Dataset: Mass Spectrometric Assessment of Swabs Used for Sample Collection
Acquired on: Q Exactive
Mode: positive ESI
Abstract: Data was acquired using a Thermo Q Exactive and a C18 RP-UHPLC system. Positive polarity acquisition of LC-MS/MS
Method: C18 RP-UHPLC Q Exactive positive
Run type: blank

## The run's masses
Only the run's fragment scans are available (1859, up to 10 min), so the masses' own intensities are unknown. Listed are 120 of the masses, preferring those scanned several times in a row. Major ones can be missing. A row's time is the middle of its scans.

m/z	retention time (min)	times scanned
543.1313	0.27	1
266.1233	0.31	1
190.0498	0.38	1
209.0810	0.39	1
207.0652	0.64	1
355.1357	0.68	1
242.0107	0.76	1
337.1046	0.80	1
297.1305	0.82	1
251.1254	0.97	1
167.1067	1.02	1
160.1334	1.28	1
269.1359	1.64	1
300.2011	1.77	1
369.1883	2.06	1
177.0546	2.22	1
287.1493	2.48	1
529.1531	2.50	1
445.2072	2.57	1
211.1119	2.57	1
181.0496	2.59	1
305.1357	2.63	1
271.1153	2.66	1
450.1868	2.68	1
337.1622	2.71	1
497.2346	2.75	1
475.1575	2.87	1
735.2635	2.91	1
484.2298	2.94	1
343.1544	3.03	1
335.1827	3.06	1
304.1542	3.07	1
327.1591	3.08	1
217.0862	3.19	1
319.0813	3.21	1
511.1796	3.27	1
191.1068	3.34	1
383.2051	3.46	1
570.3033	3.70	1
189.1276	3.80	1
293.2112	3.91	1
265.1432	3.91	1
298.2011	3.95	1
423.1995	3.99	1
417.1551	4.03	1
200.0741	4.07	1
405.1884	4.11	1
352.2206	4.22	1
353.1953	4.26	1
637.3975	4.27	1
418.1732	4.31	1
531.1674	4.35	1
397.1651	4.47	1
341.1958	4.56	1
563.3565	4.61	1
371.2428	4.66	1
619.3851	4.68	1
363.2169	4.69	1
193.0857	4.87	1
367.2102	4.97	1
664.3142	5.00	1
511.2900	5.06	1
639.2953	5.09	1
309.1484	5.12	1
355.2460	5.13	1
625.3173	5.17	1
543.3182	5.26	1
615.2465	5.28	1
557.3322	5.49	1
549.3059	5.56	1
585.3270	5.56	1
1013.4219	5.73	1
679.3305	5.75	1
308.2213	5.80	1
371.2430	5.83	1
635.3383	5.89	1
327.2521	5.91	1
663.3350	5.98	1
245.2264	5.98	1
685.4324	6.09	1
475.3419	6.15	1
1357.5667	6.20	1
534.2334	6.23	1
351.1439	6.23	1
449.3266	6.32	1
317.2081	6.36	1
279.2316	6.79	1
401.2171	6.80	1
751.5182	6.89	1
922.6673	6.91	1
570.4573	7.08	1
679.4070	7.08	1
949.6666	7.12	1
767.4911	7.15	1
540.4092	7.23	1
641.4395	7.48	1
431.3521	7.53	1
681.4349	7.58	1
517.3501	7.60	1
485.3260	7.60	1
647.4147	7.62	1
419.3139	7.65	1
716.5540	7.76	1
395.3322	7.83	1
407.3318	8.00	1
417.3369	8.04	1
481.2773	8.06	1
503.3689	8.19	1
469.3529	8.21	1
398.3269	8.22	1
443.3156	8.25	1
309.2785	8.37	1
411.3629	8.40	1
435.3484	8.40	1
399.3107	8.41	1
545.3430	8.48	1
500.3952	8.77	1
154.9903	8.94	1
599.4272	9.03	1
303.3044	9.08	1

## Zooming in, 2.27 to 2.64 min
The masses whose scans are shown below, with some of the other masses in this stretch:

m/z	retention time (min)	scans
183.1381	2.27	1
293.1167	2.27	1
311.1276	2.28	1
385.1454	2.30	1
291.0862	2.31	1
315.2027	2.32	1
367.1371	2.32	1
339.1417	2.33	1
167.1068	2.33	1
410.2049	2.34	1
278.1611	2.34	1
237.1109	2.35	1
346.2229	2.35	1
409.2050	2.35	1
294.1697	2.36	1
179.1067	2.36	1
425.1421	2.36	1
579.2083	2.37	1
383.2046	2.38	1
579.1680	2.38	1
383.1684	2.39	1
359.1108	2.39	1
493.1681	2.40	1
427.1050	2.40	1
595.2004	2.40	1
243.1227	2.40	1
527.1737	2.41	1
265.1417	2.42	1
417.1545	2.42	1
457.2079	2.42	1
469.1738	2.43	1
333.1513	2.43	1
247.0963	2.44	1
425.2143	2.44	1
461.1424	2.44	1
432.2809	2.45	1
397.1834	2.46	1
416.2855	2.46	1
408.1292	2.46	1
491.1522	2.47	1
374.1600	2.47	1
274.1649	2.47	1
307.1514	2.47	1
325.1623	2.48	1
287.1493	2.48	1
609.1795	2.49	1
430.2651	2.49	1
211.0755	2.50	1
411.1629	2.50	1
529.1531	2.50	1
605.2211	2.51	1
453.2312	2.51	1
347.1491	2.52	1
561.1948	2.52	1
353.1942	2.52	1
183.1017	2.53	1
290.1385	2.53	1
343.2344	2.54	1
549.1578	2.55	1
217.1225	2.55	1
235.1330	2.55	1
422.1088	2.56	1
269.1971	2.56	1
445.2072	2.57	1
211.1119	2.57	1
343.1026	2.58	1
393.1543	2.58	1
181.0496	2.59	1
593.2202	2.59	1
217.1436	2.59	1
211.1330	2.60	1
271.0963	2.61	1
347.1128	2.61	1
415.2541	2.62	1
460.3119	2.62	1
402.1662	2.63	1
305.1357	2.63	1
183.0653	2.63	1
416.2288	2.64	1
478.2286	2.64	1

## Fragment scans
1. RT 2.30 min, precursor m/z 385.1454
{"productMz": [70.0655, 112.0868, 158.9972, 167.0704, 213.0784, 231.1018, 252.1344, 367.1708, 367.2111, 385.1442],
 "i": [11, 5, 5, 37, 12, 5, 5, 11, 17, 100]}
By mass alone: 112.0868 C5H10N3+, 70.0655 C4H8N+. Commonly read as 70.0655 (proline immonium), though other structures fit.

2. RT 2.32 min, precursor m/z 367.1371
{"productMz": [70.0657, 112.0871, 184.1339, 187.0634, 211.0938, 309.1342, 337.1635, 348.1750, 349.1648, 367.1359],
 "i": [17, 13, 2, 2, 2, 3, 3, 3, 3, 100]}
By mass alone: 112.0871 C5H10N3+, 70.0657 C4H8N+. Commonly read as 70.0657 (proline immonium), though other structures fit.

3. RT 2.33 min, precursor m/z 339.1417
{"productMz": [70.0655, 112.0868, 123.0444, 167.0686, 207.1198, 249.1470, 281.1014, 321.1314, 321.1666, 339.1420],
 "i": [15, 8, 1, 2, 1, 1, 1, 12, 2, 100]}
Ranked ion formulas (unconfirmed): C13H19N6O5+ 0.41. Precursor loses H2O to 321.1314. By mass alone: 123.0444 C7H7O2+, 112.0868 C5H10N3+, 70.0655 C4H8N+. Commonly read as 70.0655 (proline immonium), though other structures fit.

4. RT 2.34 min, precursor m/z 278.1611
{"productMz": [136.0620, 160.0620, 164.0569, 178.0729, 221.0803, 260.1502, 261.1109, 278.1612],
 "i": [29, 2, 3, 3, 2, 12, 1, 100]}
Best ion formula, uncertain: C13H20N5O2+. Confidence 0.51.
Chance of each structure for C13H19N5O2 [M+H]+: CCCC=CC(O)C(CO)n1cnc2c(N)ncnc21 (in silico), p=11% | none of these, p=89%
Fragment ions: m/z 136.0620 C5H6N5+ | m/z 160.0620 C7H6N5+ | m/z 164.0569 C6H6N5O+ | m/z 178.0729 C7H8N5O+ | m/z 260.1502 C13H18N5O+ (loss of H2O) | m/z 278.1612 C13H20N5O2+ precursor

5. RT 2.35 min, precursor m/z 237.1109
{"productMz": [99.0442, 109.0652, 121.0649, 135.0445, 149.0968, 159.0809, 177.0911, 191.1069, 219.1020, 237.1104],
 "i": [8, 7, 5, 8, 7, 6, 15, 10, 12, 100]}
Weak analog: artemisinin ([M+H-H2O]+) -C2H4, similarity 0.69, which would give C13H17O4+. Ranked ion formulas (unconfirmed): C8H18ClN4O2+ 0.09. Precursor loses CH2O2 to 191.1069, C2H4O2 to 177.0911. By mass alone: 149.0968 C10H13O+, 121.0649 C8H9O+, 109.0652 C7H9O+, 99.0442 C5H7O2+.

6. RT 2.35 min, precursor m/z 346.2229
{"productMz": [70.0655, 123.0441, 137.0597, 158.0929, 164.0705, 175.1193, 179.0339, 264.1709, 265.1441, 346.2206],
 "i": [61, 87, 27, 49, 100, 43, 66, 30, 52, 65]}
Best ion formula, uncertain: C17H32NO6+. The call may need more than this one scan. Confidence 0.60.
Fragment ions: m/z 123.0441 C7H7O2+ | m/z 137.0597 C8H9O2+ | m/z 164.0705 C9H10NO2+ | m/z 179.0339 C9H7O4+ | m/z 265.1441 C15H21O4+ | m/z 346.2206 C17H32NO6+ precursor

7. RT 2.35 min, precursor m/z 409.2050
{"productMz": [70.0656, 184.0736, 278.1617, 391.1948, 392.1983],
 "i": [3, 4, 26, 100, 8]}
Precursor loses H2O to 391.1948.

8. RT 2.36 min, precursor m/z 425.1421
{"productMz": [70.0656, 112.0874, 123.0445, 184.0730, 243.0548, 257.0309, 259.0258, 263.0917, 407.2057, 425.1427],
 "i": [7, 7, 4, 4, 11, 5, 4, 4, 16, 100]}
By mass alone: 123.0445 C7H7O2+, 70.0656 C4H8N+. Commonly read as 70.0656 (proline immonium), though other structures fit.

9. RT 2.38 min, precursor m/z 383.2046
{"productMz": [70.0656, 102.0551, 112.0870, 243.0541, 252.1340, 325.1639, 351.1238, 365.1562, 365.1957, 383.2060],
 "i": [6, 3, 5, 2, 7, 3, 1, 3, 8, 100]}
Ranked ion formulas (unconfirmed): C14H32N4O6P+ 0.16. Precursor loses H2O to 365.1957. By mass alone: 112.0870 C5H10N3+, 102.0551 C4H8NO2+, 70.0656 C4H8N+. Commonly read as 70.0656 (proline immonium), though other structures fit.

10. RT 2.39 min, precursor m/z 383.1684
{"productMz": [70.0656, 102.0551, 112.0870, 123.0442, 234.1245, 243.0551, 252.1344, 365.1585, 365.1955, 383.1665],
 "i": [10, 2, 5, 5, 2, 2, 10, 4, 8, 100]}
Precursor loses H2O to 365.1585. By mass alone: 123.0442 C7H7O2+, 112.0870 C5H10N3+, 102.0551 C4H8NO2+, 70.0656 C4H8N+. Commonly read as 70.0656 (proline immonium), though other structures fit.

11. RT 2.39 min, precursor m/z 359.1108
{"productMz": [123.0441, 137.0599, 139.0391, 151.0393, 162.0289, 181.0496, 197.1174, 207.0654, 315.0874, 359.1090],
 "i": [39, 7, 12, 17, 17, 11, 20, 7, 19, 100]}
By mass alone: 139.0391 C7H7O3+, 123.0441 C7H7O2+.

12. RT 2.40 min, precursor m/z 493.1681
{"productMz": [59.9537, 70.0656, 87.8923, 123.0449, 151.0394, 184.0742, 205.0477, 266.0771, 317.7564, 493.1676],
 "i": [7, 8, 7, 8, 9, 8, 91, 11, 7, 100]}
C22H30NaO11+; most likely C22H30O11 as [M+Na]+. No structure assigned. Confidence 0.71.
Chance of each structure for C22H30O11 [M+Na]+: COc1cc(C(O)C(CO)Oc2c(OC)cc(C(O)C(O)CO)cc2OC)cc(OC)c1O (in silico), p=17% | none of these, p=83%
Fragment ions: m/z 123.0449 C7H7O2+ | m/z 151.0394 C8H7O3+ | m/z 205.0477 C9H10NaO4+ | m/z 266.0771 C11H15NaO6+• | m/z 493.1676 C22H30NaO11+ precursor

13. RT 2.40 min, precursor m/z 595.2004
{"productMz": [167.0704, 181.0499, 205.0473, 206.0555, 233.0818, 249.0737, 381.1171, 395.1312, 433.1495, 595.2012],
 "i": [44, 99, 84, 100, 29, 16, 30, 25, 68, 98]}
C26H36NaO14+; most likely C26H36O14 as [M+Na]+. No structure assigned. Confidence 0.89. Class: Lignan glycosides. A better scan would help confirm this.
Chance of each structure for C26H36O14 [M+Na]+: COc1cc(CO)cc(OC)c1OC(CO)C(O)c1cc(OC)c(OC2OC(CO)C(O)C(O)C2O)c(OC)c1 (in silico), p=16% | none of these, p=84%
Fragment ions: m/z 167.0704 C9H11O3+ | m/z 181.0499 C9H9O4+ | m/z 205.0473 C9H10NaO4+ | m/z 206.0555 C9H11NaO4+• | m/z 233.0818 C13H13O4+ | m/z 249.0737 C11H14NaO5+ | m/z 395.1312 C17H24NaO9+ | m/z 595.2012 C26H36NaO14+ precursor

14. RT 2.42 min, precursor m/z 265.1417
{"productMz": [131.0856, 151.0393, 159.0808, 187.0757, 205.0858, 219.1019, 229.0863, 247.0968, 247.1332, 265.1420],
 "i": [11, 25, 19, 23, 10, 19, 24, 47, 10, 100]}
Best ion formula, uncertain: C13H22NaO4+. This ion alone may not settle the call.

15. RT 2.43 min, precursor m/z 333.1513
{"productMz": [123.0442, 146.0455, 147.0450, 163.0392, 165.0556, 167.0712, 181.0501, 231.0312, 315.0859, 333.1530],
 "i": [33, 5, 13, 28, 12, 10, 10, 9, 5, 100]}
Tentatively O=COCCOCCOCCOCCOCCOCCO (C13H26O8, [M+Na]+). This ion alone may not settle the call. Confidence 0.60.
Fragment ions: m/z 123.0442 C7H7O2+ | m/z 147.0450 C9H7O2+ | m/z 163.0392 C9H7O3+ | m/z 165.0556 C9H9O3+ | m/z 167.0712 C9H11O3+ | m/z 181.0501 C9H9O4+ | m/z 333.1530 C13H26NaO8+ precursor

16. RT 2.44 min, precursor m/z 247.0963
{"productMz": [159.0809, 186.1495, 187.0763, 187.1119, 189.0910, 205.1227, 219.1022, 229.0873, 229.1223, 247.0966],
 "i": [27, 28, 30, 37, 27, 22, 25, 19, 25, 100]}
Ion formula C14H15O4+; adduct and structure open. Confidence 1.00.
Fragment ions: m/z 159.0809 C11H11O+ (loss of C3H4O3) | m/z 187.0763 C12H11O2+ (loss of C2H4O2) | m/z 189.0910 C12H13O2+ (loss of C2H2O2) | m/z 219.1022 C13H15O3+ (loss of CO) | m/z 229.0873 C14H13O3+ (loss of H2O) | m/z 247.0966 C14H15O4+ precursor

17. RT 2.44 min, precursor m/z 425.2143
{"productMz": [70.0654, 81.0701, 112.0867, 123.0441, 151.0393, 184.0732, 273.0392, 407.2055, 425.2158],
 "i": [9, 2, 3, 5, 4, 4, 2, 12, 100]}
Ranked ion formulas (unconfirmed): C18H29N6O6+ 0.43. Precursor loses H2O to 407.2055. By mass alone: 123.0441 C7H7O2+, 112.0867 C5H10N3+, 81.0701 C6H9+, 70.0654 C4H8N+. Commonly read as 70.0654 (proline immonium), though other structures fit.

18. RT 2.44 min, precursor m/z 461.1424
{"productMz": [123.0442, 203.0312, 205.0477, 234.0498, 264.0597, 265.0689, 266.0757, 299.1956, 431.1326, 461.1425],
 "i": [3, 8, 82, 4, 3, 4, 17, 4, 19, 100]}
C21H26NaO10+; most likely C21H26O10 as [M+Na]+. No structure assigned. Confidence 0.84.
Chance of each structure for C21H26O10 [M+Na]+: COc1cc(C(=O)C(CO)Oc2c(OC)cc(C(O)C(O)CO)cc2OC)ccc1O (in silico), p=23% | none of these, p=77%
Fragment ions: m/z 203.0312 C9H8NaO4+ | m/z 205.0477 C9H10NaO4+ | m/z 265.0689 C11H14NaO6+ | m/z 266.0757 C11H15NaO6+• | m/z 431.1326 C20H24NaO9+ (loss of CH2O) | m/z 461.1425 C21H26NaO10+ precursor

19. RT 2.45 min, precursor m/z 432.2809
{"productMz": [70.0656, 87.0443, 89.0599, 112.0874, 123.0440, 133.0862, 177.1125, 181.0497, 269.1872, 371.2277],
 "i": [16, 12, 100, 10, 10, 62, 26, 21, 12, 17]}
Likely Nonaethylene glycol, OCCOCCOCCOCCOCCOCCOCCOCCOCCO (C18H38O10, [M+NH4]+). Confidence 0.82.
Chance of each structure for C18H38O10 [M+NH4]+: Nonaethylene glycol, OCCOCCOCCOCCOCCOCCOCCOCCOCCO, p=82% | none of these, p=18%
Fragment ions: m/z 87.0443 C4H7O2+ | m/z 89.0599 C4H9O2+ (piece *CCOCCO) | m/z 123.0440 C7H7O2+ | m/z 177.1125 C8H17O4+ (piece *CCOCCOCCOCCO) | m/z 181.0497 C9H9O4+ | m/z 371.2277 C16H35O9+ (piece *OCCOCCOCCOCCOCCOCCOCCOCCO)

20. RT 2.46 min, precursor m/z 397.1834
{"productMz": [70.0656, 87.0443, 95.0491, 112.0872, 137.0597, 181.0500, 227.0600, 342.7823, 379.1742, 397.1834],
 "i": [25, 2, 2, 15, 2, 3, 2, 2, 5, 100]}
Ranked ion formulas (unconfirmed): C16H25N6O6+ 0.34. Precursor loses H2O to 379.1742. By mass alone: 112.0872 C5H10N3+, 87.0443 C4H7O2+, 70.0656 C4H8N+. Commonly read as 70.0656 (proline immonium), though other structures fit.

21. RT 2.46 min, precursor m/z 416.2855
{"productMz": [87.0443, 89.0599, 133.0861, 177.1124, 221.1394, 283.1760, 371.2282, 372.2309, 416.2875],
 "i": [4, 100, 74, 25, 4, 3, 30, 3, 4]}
C18H42NO9+; most likely C18H38O9 as [M+NH4]+. No structure assigned. Confidence 0.84.
Chance of each structure for C18H38O9 [M+NH4]+: 3,6,9,12,15,18,21,24-octaoxahexacosan-1-ol, CCOCCOCCOCCOCCOCCOCCOCCOCCO, p=41% | none of these, p=59%
Fragment ions: m/z 89.0599 C4H9O2+ | m/z 177.1124 C8H17O4+ | m/z 371.2282 C16H35O9+ (loss of C2H7N) | m/z 416.2875 C18H42NO9+ precursor

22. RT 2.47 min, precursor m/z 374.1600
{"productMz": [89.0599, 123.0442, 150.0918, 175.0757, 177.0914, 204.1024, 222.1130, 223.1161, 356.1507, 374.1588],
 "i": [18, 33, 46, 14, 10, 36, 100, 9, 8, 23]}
C20H24NO6+; most likely C20H23NO6 as [M+H]+. No structure assigned. Confidence 0.93.
Fragment ions: m/z 89.0599 C4H9O2+ | m/z 123.0442 C7H7O2+ | m/z 150.0918 C9H12NO+ | m/z 175.0757 C11H11O2+ | m/z 177.0914 C11H13O2+ | m/z 204.1024 C12H14NO2+ | m/z 222.1130 C12H16NO3+ | m/z 356.1507 C20H22NO5+ (loss of H2O) | m/z 374.1588 C20H24NO6+ precursor

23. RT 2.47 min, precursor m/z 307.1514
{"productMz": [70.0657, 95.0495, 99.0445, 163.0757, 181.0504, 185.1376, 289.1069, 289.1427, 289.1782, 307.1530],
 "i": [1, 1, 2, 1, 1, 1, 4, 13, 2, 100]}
Ion formula C15H24NaO5+; adduct and structure open. Confidence 0.94.
Fragment ions: m/z 95.0495 C6H7O+ | m/z 99.0445 C5H7O2+ | m/z 163.0757 C10H11O2+ | m/z 181.0504 C9H9O4+ | m/z 289.1427 C15H22NaO4+ (loss of H2O) | m/z 307.1530 C15H24NaO5+ precursor

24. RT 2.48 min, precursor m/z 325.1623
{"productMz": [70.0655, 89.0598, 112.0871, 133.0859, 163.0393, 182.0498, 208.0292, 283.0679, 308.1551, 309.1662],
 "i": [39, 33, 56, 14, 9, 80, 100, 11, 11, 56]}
By mass alone: 112.0871 C5H10N3+, 89.0598 C4H9O2+, 70.0655 C4H8N+. Commonly read as 89.0598 (polyethylene glycol unit), 70.0655 (proline immonium), though other structures fit.

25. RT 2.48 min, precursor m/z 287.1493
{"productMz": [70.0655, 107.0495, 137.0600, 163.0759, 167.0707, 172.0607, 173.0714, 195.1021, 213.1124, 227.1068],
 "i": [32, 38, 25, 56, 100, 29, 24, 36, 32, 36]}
By mass alone: 107.0495 C7H7O+, 70.0655 C4H8N+. Commonly read as 70.0655 (proline immonium), though other structures fit.

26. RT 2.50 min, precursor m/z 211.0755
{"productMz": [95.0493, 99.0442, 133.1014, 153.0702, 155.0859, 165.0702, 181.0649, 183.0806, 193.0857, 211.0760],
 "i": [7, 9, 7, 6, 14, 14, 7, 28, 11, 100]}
Ion formula C14H11O2+; adduct and structure open. Confidence 1.00.
Fragment ions: m/z 95.0493 C6H7O+ | m/z 153.0702 C12H9+ (loss of C2H2O2) | m/z 155.0859 C12H11+ (loss of C2O2) | m/z 165.0702 C13H9+ (loss of CH2O2) | m/z 181.0649 C13H9O+ (loss of CH2O) | m/z 183.0806 C13H11O+ (loss of CO) | m/z 211.0760 C14H11O2+ precursor

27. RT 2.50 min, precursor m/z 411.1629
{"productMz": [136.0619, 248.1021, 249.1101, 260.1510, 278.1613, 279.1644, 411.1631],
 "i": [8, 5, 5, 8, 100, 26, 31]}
Best ion formula, uncertain: C18H28NaO9+. This ion alone may not settle the call. Some main peaks are unassigned, so the spectrum may be mixed.

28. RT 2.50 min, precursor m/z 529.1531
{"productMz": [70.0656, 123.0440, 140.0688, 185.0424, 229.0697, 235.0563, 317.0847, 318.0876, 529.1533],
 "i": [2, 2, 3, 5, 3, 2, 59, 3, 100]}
C21H30NaO14+; most likely C21H30O14 as [M+Na]+. No structure assigned. Confidence 0.96.
Fragment ions: m/z 185.0424 C6H10NaO5+ | m/z 317.0847 C11H18NaO9+ | m/z 529.1533 C21H30NaO14+ precursor

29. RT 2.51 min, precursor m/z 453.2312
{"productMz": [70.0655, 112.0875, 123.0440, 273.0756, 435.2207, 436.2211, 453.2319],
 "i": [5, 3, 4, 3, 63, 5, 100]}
C19H34N4NaO7+; most likely C19H34N4O7 as [M+Na]+. No structure assigned. This ion alone may not settle the call. Confidence 0.72.
Fragment ions: m/z 70.0655 C4H8N+ | m/z 112.0875 C5H10N3+ | m/z 123.0440 C7H7O2+ | m/z 435.2207 C19H32N4NaO6+ (loss of H2O) | m/z 453.2319 C19H34N4NaO7+ precursor

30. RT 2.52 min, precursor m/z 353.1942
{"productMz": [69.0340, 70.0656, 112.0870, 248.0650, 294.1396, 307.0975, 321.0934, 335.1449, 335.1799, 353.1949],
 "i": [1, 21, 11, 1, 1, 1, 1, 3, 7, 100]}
By mass alone: 112.0870 C5H10N3+, 70.0656 C4H8N+. Commonly read as 70.0656 (proline immonium), though other structures fit.

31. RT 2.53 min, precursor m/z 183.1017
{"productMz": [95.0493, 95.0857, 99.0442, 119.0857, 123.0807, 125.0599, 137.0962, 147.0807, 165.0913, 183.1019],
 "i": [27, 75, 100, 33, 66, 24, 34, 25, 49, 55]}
Precursor loses H2O to 165.0913, CH2O2 to 137.0962, C2H4O2 to 123.0807, CH2O2 + H2O to 119.0857. By mass alone: 137.0962 C9H13O+, 125.0599 C7H9O2+, 123.0807 C8H11O+, 119.0857 C9H11+, 99.0442 C5H7O2+, 95.0857 C7H11+, 95.0493 C6H7O+.

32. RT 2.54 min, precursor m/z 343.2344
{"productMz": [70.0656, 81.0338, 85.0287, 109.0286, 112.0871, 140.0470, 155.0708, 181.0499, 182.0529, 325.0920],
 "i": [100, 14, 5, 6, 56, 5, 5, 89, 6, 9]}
By mass alone: 112.0871 C5H10N3+, 109.0286 C6H5O2+, 81.0338 C5H5O+, 70.0656 C4H8N+. Commonly read as 70.0656 (proline immonium), though other structures fit.

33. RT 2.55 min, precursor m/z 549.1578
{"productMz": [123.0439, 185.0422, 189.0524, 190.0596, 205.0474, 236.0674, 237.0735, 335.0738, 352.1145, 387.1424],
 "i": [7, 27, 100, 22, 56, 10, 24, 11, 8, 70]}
Best ion formula, uncertain: C24H30NaO13+. A better scan would help confirm this. Confidence 0.71.
Fragment ions: m/z 123.0439 C7H7O2+ | m/z 185.0422 C6H10NaO5+ | m/z 189.0524 C9H10NaO3+ | m/z 190.0596 C9H11NaO3+• | m/z 205.0474 C9H10NaO4+ | m/z 236.0674 C12H12O5+• | m/z 237.0735 C10H14NaO5+ | m/z 335.0738 C14H16NaO8+ | m/z 387.1424 C19H24NaO7+

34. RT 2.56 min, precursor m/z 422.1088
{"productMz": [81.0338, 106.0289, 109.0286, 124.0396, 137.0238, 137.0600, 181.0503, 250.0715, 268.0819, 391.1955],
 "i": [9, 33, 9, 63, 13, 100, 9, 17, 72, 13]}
C19H20NO10+; most likely C19H19NO10 as [M+H]+. No structure assigned. Confidence 0.95.
Fragment ions: m/z 81.0338 C5H5O+ | m/z 106.0289 C6H4NO+ | m/z 109.0286 C6H5O2+ | m/z 124.0396 C6H6NO2+ | m/z 137.0238 C7H5O3+ | m/z 137.0600 C8H9O2+ | m/z 181.0503 C9H9O4+ | m/z 250.0715 C12H12NO5+ | m/z 268.0819 C12H14NO6+

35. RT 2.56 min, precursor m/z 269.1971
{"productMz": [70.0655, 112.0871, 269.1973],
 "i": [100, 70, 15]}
Best ion formula, uncertain: C13H25N4O2+. Confidence 0.71.
Fragment ions: m/z 70.0655 C4H8N+ | m/z 112.0871 C5H10N3+ | m/z 269.1973 C13H25N4O2+ precursor

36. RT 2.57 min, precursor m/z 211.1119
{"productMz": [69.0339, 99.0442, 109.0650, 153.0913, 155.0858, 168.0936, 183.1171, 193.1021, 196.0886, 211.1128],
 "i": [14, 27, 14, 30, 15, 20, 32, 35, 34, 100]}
Ion formula C15H15O+; adduct and structure open. Confidence 1.00.
Fragment ions: m/z 69.0339 C4H5O+ | m/z 109.0650 C7H9O+ | m/z 155.0858 C12H11+ (loss of C3H4O) | m/z 168.0936 C13H12+• | m/z 183.1171 C14H15+ (loss of CO) | m/z 193.1021 C15H13+ (loss of H2O) | m/z 196.0886 C14H12O+• | m/z 211.1128 C15H15O+ precursor

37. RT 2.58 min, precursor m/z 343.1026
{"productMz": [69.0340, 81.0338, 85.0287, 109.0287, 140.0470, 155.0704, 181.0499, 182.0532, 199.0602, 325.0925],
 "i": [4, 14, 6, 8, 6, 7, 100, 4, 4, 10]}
[M+H-H2O]+ of C15H20O10; a weak lead is COc1cc(C(=O)OCC2OC(O)C(O)C(O)C2O)cc(OC)c1O or something close to it. Confidence 0.52. Class: Tannins.
Chance of each structure for C15H20O10 [M+H-H2O]+: COc1cc(C(=O)OCC2OC(O)C(O)C(O)C2O)cc(OC)c1O, p=41% | Benzoic acid + 1O, 2MeO, O-Hex, COc1cc(C(=O)OC2OC(CO)C(O)C(O)C2O)cc(OC)c1O, p=5% | none of these, p=54%
Fragment ions: m/z 69.0340 C4H5O+ | m/z 81.0338 C5H5O+ | m/z 85.0287 C4H5O2+ | m/z 109.0287 C6H5O2+ | m/z 155.0704 C8H11O3+ | m/z 181.0499 C9H9O4+ | m/z 199.0602 C9H11O5+ | m/z 325.0925 C15H17O8+ (loss of H2O)

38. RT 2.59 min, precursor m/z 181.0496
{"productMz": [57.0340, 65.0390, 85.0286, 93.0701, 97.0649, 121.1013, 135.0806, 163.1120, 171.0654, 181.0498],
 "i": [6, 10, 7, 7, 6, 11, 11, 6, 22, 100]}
Ion formula C9H9O4+; adduct and structure open. May be an in-source fragment. Confidence 1.00.
Fragment ions: m/z 57.0340 C3H5O+ | m/z 65.0390 C5H5+ | m/z 85.0286 C4H5O2+ (loss of C5H4O2) | m/z 93.0701 C7H9+ (loss of C2O4) | m/z 97.0649 C6H9O+ (loss of C3O3) | m/z 181.0498 C9H9O4+ precursor

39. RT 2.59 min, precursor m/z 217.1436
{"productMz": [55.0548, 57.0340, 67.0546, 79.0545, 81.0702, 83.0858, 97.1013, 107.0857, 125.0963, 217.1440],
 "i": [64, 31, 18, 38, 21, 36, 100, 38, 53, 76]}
Tentatively the lipid MG 8:0;O (C11H22O5, [M+H-H2O]+). Confidence 0.77.
Fragment ions: m/z 55.0548 C4H7+ | m/z 57.0340 C3H5O+ | m/z 67.0546 C5H7+ | m/z 79.0545 C6H7+ | m/z 81.0702 C6H9+ | m/z 83.0858 C6H11+ | m/z 97.1013 C7H13+ | m/z 107.0857 C8H11+ | m/z 217.1440 C11H21O4+ precursor

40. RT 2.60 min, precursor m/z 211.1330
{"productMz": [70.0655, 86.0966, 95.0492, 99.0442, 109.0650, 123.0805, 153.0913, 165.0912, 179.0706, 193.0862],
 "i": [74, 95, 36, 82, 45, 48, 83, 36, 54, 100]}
Precursor loses C2H6O to 165.0912. By mass alone: 123.0805 C8H11O+, 109.0650 C7H9O+, 99.0442 C5H7O2+, 95.0492 C6H7O+, 86.0966 C5H12N+. Commonly read as 86.0966 (leucine or isoleucine immonium), though other structures fit.

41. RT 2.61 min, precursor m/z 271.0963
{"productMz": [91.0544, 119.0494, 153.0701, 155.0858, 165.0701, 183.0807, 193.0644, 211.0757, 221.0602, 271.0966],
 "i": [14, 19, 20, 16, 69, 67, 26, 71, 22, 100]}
[M+H]+ of C16H14O4; a weak lead is COc1cc(C=Cc2ccc(O)c(C=O)c2)ccc1O or something close to it. Confidence 0.50.
Chance of each structure for C16H14O4 [M+H]+: COc1cc(C=Cc2ccc(O)c(C=O)c2)ccc1O, p=12% | COc1cc(C=Cc2ccc(O)cc2)cc(C=O)c1O (in silico), p=5% | none of these, p=83%
Fragment ions: m/z 91.0544 C7H7+ | m/z 119.0494 C8H7O+ | m/z 153.0701 C12H9+ | m/z 155.0858 C12H11+ | m/z 165.0701 C13H9+ | m/z 183.0807 C13H11O+ (loss of C3H4O3) | m/z 193.0644 C14H9O+ (loss of C2H6O3) | m/z 211.0757 C14H11O2+ (loss of C2H4O2) | m/z 221.0602 C15H9O2+ | m/z 271.0966 C16H15O4+ precursor

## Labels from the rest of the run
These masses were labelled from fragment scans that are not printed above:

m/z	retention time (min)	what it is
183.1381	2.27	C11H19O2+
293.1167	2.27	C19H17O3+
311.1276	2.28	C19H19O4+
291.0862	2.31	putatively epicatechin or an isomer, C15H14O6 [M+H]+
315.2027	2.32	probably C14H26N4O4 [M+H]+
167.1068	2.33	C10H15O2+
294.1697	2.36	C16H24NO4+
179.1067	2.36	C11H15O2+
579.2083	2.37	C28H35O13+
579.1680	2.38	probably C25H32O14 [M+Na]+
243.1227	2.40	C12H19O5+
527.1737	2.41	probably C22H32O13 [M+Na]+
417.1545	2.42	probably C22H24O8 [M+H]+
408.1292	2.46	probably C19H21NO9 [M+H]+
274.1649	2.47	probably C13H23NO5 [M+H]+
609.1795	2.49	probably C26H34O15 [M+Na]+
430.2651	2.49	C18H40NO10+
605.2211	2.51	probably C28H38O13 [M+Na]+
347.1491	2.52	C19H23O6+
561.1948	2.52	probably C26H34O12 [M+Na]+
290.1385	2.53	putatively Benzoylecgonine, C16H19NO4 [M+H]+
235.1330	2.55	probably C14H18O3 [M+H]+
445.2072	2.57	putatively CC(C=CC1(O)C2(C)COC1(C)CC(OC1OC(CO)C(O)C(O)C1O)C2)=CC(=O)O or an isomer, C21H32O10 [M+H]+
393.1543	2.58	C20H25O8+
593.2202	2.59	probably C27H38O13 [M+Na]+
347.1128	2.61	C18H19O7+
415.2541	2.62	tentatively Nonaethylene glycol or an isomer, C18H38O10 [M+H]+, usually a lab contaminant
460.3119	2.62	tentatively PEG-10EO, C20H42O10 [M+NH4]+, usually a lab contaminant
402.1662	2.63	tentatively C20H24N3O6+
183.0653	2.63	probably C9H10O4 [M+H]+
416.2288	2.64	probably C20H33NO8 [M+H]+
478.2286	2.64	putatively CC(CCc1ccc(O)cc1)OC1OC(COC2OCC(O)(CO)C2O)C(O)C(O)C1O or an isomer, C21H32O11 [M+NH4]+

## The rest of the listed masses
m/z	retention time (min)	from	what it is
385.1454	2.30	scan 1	no label
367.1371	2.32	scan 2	no label
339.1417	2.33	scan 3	no label
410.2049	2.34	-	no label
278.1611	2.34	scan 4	tentatively C13H20N5O2+
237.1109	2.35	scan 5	no label
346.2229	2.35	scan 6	tentatively C17H32NO6+
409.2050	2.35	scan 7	no label
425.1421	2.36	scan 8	no label
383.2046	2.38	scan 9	no label
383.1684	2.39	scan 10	no label
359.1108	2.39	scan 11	no label
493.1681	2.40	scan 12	probably C22H30O11 [M+Na]+
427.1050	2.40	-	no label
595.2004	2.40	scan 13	probably C26H36O14 [M+Na]+
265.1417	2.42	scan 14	tentatively C13H22NaO4+
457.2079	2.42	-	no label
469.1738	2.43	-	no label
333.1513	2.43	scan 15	tentatively O=COCCOCCOCCOCCOCCOCCO, C13H26O8 [M+Na]+, usually a lab contaminant
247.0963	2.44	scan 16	C14H15O4+
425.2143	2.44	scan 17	no label
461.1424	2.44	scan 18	probably C21H26O10 [M+Na]+
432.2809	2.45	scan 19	likely Nonaethylene glycol, C18H38O10 [M+NH4]+, usually a lab contaminant
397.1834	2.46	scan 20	no label
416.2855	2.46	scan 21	probably C18H38O9 [M+NH4]+
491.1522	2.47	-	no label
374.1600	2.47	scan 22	probably C20H23NO6 [M+H]+
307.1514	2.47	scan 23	C15H24NaO5+
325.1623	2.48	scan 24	no label
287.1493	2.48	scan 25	no label
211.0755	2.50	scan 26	C14H11O2+
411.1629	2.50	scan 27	tentatively C18H28NaO9+ (the spectrum may be mixed)
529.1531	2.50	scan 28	probably C21H30O14 [M+Na]+
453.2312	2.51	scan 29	probably C19H34N4O7 [M+Na]+
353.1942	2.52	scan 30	no label
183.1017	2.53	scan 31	no label
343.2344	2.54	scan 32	no label
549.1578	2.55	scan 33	tentatively C24H30NaO13+
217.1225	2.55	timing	probably [M+H-H2O]+ of the molecule that gives 235.1330 (C14H18O3)
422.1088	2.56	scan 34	probably C19H19NO10 [M+H]+
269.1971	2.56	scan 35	tentatively C13H25N4O2+
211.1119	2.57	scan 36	C15H15O+
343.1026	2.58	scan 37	tentatively COc1cc(C(=O)OCC2OC(O)C(O)C(O)C2O)cc(OC)c1O or an isomer, C15H20O10 [M+H-H2O]+
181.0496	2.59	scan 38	C9H9O4+
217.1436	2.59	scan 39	tentatively MG 8:0;O, C11H22O5 [M+H-H2O]+
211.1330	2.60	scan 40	no label
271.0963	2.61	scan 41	tentatively COc1cc(C=Cc2ccc(O)c(C=O)c2)ccc1O or an isomer, C16H14O4 [M+H]+
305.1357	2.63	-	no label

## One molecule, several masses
- At 2.55 min, 2 masses probably come from one molecule, C14H18O3: 235.1330 [M+H]+ and 217.1225 [M+H-H2O]+.